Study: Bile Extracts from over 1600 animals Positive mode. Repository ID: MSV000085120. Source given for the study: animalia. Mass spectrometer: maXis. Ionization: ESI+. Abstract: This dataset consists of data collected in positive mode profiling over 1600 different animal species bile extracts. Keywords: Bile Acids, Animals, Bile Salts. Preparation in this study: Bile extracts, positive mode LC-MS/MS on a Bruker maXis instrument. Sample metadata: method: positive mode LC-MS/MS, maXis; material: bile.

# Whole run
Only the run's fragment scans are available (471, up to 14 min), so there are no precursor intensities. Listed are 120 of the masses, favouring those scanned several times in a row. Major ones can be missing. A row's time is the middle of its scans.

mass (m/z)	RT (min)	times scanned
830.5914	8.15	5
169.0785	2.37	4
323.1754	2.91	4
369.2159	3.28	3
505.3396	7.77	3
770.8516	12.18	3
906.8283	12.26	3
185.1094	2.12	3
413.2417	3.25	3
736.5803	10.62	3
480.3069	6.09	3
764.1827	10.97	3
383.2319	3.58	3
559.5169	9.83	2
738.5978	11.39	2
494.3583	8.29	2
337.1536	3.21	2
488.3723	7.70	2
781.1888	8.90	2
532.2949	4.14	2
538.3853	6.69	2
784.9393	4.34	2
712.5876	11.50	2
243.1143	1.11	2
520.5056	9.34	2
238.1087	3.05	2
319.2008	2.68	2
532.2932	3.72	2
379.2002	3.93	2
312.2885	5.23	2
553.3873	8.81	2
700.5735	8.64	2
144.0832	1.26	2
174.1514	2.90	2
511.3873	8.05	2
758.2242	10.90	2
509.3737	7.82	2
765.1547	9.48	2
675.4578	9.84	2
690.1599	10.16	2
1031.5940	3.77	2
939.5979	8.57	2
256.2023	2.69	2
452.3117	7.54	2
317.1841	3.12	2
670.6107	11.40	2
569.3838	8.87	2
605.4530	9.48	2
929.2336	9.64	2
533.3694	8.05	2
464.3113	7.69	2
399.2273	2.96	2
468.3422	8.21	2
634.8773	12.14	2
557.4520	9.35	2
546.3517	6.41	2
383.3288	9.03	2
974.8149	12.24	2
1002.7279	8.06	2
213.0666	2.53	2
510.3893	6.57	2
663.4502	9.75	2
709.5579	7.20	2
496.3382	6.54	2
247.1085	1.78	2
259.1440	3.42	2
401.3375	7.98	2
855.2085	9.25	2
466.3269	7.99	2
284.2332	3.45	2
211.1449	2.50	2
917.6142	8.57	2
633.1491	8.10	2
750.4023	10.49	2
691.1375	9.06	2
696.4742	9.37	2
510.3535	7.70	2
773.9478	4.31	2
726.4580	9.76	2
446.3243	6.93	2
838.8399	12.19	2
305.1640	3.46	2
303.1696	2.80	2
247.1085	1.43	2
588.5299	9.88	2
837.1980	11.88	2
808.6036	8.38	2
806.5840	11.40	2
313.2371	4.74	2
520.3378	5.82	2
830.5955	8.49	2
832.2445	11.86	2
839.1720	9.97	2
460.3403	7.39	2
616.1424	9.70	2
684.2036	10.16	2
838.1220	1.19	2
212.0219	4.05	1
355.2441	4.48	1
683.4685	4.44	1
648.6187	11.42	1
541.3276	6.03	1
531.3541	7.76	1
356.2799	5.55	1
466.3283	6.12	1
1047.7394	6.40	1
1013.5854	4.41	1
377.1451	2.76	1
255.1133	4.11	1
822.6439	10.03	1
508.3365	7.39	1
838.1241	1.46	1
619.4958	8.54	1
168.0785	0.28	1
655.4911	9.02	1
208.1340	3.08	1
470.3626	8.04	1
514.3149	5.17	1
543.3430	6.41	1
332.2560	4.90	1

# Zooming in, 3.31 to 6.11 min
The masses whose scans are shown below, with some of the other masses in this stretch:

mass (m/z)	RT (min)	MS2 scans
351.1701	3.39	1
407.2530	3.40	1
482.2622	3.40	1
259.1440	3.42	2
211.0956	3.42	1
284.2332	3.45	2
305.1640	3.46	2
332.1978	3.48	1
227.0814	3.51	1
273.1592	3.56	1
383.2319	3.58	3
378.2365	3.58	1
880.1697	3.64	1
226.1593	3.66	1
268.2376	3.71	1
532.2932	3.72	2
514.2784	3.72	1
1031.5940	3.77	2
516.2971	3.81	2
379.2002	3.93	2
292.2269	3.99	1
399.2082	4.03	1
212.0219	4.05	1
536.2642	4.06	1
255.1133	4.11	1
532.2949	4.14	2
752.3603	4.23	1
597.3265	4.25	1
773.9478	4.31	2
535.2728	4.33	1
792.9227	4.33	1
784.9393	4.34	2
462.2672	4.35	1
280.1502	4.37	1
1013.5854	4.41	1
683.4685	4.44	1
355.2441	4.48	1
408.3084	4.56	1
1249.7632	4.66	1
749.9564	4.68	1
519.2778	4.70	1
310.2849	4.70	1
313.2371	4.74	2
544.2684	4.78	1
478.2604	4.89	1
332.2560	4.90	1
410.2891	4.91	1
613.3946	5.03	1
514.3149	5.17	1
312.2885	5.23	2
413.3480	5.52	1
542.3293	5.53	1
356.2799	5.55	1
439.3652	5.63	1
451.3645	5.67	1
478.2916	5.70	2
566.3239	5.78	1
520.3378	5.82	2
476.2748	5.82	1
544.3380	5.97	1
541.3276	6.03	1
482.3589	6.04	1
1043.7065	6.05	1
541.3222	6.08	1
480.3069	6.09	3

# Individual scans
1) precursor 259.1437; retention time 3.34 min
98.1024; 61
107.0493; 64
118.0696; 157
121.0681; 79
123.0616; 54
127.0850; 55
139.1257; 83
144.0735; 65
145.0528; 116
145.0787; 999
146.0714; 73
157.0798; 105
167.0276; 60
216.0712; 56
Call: C15H19N2O2+; most likely C15H18N2O2 as [M+H]+. No structure assigned. Much of the strong signal is not assigned to this ion.

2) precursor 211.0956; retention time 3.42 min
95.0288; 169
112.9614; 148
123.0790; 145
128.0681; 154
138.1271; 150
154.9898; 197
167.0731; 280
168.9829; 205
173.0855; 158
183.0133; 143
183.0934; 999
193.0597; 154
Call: The ion is C11H15O4+. A better scan would help confirm this.

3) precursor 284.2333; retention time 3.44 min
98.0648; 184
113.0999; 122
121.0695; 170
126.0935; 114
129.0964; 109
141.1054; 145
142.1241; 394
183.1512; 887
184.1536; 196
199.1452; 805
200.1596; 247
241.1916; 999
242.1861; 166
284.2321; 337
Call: Precursor loses C3H6 to 242.1861. Fragments with one fitting formula: 142.1241 C8H16NO+.

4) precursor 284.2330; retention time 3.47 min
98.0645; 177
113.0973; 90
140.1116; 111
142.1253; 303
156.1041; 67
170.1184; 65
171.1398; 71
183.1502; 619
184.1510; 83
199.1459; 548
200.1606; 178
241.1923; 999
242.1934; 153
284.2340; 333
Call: Fragments with one fitting formula: 113.0973 C7H13O+. Ranked ion formulas (unconfirmed): C15H30N3O2+, score 0.14.

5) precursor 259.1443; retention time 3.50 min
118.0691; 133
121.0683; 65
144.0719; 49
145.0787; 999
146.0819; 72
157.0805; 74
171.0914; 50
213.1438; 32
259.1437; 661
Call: Ion formula probably C15H19N2O2+. A better scan would help confirm this. Much of the strong signal is not assigned to this ion.

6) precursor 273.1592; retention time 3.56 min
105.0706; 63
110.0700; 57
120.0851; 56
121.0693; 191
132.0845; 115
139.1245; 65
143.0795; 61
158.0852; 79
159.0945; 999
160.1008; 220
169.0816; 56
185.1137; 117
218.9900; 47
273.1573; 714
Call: Ion formula probably C16H21N2O2+. Much of the strong signal is not assigned to this ion.

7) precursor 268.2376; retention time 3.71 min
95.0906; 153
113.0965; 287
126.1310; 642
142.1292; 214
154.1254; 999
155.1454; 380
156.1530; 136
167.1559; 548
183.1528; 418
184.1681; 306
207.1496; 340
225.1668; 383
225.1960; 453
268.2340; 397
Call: Fragments with one fitting formula: 167.1559 C10H19N2+.

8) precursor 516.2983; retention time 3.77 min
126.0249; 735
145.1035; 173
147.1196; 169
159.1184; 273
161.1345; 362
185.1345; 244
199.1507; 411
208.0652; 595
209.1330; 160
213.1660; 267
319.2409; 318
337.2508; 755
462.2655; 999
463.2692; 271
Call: Likely taurohyocholic acid, CC(CCC(=O)NCCS(=O)(=O)O)C1CCC2C3C(O)C(O)C4CC(O)CCC4(C)C3CCC12C (C26H45NO7S, [M+H]+). Estimated probability 0.71. Class: Steroids and steroid derivatives.
Peak formulas, by exact mass: m/z 462.2655 C26H40NO4S+; m/z 337.2508 C24H33O+; m/z 319.2409 C24H31+; m/z 209.1330 C16H17+; m/z 208.0652 C7H14NO4S+ (*C(C)CCC(=O)NCCS(=O)(=O)O); m/z 199.1507 C12H23S+; m/z 185.1345 C11H21S+; m/z 161.1345 C9H21S+; m/z 159.1184 C12H15+; m/z 147.1196 C8H19S+; m/z 145.1035 C8H17S+
Chance of each structure for C26H45NO7S [M+H]+: taurohyocholic acid, CC(CCC(=O)NCCS(=O)(=O)O)C1CCC2C3C(O)C(O)C4CC(O)CCC4(C)C3CCC12C (71%); something else (29%)

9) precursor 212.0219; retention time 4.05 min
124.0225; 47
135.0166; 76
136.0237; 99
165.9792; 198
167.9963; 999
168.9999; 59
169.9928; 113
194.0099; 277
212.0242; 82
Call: Ranked ion formulas (unconfirmed): C5H10NO6S+, score 0.45; C8H7ClN3O2+, score 0.16.

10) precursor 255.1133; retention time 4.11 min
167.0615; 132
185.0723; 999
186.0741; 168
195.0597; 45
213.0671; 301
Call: Precursor loses C3H6 to 213.0671. Ranked ion formulas (unconfirmed): C15H15N2O2+, score 0.23; C14H20ClO2+, score 0.19.

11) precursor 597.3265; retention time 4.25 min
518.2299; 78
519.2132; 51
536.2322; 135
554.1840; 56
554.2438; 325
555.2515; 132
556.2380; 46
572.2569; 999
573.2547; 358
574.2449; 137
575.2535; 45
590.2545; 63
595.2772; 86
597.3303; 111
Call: Ion formula probably C29H51NNaO8S+. The selected precursor is its M+1 isotope peak.

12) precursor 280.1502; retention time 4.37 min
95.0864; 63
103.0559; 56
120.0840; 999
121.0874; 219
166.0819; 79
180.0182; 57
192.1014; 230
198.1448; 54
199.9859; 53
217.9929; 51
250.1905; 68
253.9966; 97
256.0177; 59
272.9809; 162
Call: Ion formula probably C15H22NO4+. A better scan would help confirm this. Much of the strong signal is not assigned to this ion.

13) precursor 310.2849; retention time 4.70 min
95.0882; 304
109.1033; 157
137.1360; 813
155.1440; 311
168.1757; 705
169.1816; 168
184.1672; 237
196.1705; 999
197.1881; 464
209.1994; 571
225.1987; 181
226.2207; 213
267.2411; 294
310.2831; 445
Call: Fragments with one fitting formula: 168.1757 C11H22N+.

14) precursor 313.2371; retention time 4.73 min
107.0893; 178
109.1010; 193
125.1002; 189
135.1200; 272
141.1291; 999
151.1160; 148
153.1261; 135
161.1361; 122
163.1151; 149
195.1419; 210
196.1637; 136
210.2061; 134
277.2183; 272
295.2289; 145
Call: Ion formula probably C18H33O4+. Much of the strong signal is not assigned to this ion.

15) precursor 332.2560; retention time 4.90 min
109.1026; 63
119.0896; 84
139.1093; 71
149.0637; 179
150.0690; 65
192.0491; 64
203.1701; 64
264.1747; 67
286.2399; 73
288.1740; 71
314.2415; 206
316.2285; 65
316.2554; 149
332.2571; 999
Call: Ion formula probably C21H34NO2+.

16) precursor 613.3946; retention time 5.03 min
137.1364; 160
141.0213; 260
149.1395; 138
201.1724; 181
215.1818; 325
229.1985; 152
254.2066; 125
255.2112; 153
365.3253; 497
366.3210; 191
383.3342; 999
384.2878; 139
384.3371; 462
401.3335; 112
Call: The ion is C33H57O10+. A better scan would help confirm this.

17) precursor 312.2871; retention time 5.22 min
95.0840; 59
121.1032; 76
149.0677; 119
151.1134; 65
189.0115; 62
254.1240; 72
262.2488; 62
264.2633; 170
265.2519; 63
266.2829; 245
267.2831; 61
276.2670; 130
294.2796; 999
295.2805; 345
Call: C19H38NO2+; most likely C19H37NO2 as [M+H]+. No structure assigned. Estimated probability 0.79.
Peak formulas, by exact mass: m/z 294.2796 C19H36NO+; m/z 276.2670 C19H34N+; m/z 266.2829 C18H36N+; m/z 265.2519 C18H33O+; m/z 151.1134 C10H15O+

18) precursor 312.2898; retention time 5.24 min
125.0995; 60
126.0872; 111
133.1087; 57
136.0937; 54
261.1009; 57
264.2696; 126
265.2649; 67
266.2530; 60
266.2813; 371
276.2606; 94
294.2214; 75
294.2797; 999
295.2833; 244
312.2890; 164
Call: The ion is C19H38NO2+. A better scan would help confirm this. Estimated probability 0.98.
Peak formulas, by exact mass: m/z 312.2890 C19H38NO2+ (precursor); m/z 294.2797 C19H36NO+; m/z 264.2696 C18H34N+

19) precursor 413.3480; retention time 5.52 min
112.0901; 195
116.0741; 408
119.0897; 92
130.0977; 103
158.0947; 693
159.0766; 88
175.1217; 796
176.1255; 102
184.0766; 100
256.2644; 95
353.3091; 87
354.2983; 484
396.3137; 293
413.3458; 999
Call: C22H45N4O3+; most likely C22H44N4O3 as [M+H]+. No structure assigned. Estimated probability 0.89. Class: Carboxylic acids and derivatives.
Peak formulas, by exact mass: m/z 413.3458 C22H45N4O3+ (precursor); m/z 354.2983 C21H40NO3+; m/z 256.2644 C16H34NO+; m/z 184.0766 C12H10NO+; m/z 175.1217 C11H15N2+; m/z 159.0766 C6H11N2O3+; m/z 130.0977 C5H12N3O+
Chance of each structure for C22H44N4O3 [M+H]+: C16:0 N-Acyl Arginine, CCCCCCCCCCCCCCCC(=O)NC(CCCN=C(N)N)C(=O)O (18%); something else (82%)

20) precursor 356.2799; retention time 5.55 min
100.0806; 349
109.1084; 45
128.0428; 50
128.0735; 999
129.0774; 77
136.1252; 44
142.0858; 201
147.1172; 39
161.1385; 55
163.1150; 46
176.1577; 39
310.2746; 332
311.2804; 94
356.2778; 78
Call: The ion is C20H38NO4+. A better scan would help confirm this. Much of the strong signal is not assigned to this ion.

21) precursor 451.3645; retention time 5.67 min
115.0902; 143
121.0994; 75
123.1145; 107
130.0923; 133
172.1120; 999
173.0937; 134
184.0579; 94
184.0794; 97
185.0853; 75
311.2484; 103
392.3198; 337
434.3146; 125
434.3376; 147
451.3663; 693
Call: Precursor loses NH3 to 434.3376. Ranked ion formulas (unconfirmed): C25H47N4O3+, score 0.44.

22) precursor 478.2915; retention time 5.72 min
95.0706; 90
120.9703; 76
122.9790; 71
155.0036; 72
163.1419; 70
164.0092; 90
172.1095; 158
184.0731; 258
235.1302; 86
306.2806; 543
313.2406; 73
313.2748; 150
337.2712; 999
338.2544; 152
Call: Ion formula probably C23H45NO7P+. Estimated probability 0.84. Class: Glycerophospholipids.
Peak formulas, by exact mass: m/z 337.2712 C21H37O3+; m/z 313.2748 C19H37O3+; m/z 306.2806 C20H36NO+; m/z 184.0731 C5H15NO4P+

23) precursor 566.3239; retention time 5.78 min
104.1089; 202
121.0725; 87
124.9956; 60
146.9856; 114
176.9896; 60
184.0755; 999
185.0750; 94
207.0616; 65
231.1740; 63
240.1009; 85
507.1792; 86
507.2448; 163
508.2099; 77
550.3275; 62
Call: The ion is C28H50NNaO7P+. Estimated probability 0.97. Class: Glycerophospholipids. A better scan would help confirm this.
Peak formulas, by exact mass: m/z 507.2448 C25H41NaO7P+; m/z 207.0616 C9H12NaO4+; m/z 184.0755 C12H10NO+; m/z 146.9856 C4H4O4P+

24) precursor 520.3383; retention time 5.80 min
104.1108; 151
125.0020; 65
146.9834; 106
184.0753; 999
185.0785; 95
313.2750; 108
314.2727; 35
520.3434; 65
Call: Tentatively the lipid LPC 18:2 (C26H50NO7P, [M+H]+). Estimated probability 0.54.
Peak formulas, by exact mass: m/z 520.3434 C26H51NO7P+ (precursor); m/z 313.2750 C19H37O3+; m/z 146.9834 C4H4O4P+

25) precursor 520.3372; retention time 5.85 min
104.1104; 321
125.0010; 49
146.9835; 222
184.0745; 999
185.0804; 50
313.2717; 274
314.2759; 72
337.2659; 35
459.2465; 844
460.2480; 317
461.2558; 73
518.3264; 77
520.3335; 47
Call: Tentatively the lipid LPC 18:2 (C26H50NO7P, [M+H]+). Estimated probability 0.53.
Peak formulas, by exact mass: m/z 313.2717 C19H37O3+; m/z 146.9835 C4H4O4P+; m/z 125.0010 C2H6O4P+

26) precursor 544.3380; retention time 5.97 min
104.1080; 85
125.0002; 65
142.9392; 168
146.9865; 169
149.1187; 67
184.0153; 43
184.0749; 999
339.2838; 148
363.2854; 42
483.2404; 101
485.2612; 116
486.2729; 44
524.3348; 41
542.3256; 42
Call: Tentatively the lipid LPC 20:4 (C28H50NO7P, [M+H]+). Estimated probability 0.59.
Peak formulas, by exact mass: m/z 184.0153 C7H7NO3P+; m/z 149.1187 C7H17O3+; m/z 125.0002 C2H6O4P+; m/z 104.1080 C5H14NO+

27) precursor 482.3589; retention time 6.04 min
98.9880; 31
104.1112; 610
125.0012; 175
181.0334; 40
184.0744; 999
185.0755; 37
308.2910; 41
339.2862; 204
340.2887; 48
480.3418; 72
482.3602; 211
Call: Probably LPC O-16:0, C24H52NO6P, as [M+H]+. Estimated probability 0.74.
Peak formulas, by exact mass: m/z 482.3602 C24H53NO6P+ (precursor); m/z 125.0012 C2H6O4P+

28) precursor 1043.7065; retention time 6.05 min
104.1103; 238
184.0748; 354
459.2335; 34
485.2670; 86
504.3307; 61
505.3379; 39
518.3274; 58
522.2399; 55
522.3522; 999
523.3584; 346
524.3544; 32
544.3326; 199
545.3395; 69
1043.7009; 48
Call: The ion is C52H105N2O14P2+. Much of the strong signal is not assigned to this ion.

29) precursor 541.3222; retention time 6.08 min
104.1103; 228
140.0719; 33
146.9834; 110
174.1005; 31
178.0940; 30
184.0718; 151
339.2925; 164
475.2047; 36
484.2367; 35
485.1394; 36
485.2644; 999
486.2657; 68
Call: Ion formula probably C29H49O7S+. Another ion of the same compound would help confirm this. Much of the strong signal is not assigned to this ion.

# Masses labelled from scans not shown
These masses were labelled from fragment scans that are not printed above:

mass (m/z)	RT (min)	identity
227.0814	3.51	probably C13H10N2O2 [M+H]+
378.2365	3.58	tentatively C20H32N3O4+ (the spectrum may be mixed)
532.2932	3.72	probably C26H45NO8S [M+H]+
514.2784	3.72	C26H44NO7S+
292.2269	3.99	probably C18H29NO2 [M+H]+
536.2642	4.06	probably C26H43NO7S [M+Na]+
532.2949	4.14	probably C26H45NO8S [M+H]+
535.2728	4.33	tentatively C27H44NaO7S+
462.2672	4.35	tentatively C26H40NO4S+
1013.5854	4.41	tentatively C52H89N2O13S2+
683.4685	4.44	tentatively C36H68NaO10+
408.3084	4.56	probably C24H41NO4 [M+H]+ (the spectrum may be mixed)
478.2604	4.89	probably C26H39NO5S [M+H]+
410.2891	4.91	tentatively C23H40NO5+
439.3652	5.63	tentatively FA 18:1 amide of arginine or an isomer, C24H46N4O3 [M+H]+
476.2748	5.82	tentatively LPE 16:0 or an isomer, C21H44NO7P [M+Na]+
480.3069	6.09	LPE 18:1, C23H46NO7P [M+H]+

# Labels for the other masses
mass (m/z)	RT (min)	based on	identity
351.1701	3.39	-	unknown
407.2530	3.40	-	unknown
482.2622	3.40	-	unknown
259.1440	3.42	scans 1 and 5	probably C15H18N2O2 [M+H]+ (the spectrum may be mixed)
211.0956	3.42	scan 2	probably C11H15O4+
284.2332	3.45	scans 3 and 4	unknown
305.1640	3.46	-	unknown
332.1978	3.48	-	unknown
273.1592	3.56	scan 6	tentatively C16H21N2O2+ (the spectrum may be mixed)
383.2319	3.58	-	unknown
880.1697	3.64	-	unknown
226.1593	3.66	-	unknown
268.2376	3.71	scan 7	unknown
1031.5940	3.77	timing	probably [2M+H]+ of the molecule that gives 516.2971 (likely taurohyocholic acid)
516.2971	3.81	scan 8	likely taurohyocholic acid, C26H45NO7S [M+H]+
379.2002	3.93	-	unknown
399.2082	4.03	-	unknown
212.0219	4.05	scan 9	unknown
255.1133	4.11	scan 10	unknown
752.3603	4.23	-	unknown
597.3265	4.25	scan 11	perhaps an isotope peak of C29H51NNaO8S+
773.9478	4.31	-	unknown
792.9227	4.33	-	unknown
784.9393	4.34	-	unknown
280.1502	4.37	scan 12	tentatively C15H22NO4+ (the spectrum may be mixed)
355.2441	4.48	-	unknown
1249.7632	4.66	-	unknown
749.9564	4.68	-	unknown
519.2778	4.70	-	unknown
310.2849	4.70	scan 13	unknown
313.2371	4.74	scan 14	tentatively C18H33O4+ (the spectrum may be mixed)
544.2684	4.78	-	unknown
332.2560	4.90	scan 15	tentatively C21H34NO2+
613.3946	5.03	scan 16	probably C33H57O10+
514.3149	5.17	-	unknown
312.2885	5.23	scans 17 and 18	probably C19H37NO2 [M+H]+
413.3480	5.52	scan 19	probably C22H44N4O3 [M+H]+
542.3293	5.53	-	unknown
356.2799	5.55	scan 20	probably C20H38NO4+ (the spectrum may be mixed)
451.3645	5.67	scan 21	unknown
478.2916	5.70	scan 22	tentatively C23H45NO7P+
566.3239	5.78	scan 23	probably C28H50NNaO7P+
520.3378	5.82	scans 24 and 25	tentatively LPC 18:2, C26H50NO7P [M+H]+
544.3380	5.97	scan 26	tentatively LPC 20:4, C28H50NO7P [M+H]+
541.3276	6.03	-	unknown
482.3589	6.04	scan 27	likely LPC O-16:0, C24H52NO6P [M+H]+
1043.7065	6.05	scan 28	probably C52H105N2O14P2+ (the spectrum may be mixed)
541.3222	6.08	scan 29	tentatively C29H49O7S+ (the spectrum may be mixed)

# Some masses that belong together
- At 3.81 min, 2 masses probably come from one molecule, likely taurohyocholic acid (C26H45NO7S): 516.2971 [M+H]+ and 1031.5940 [2M+H]+.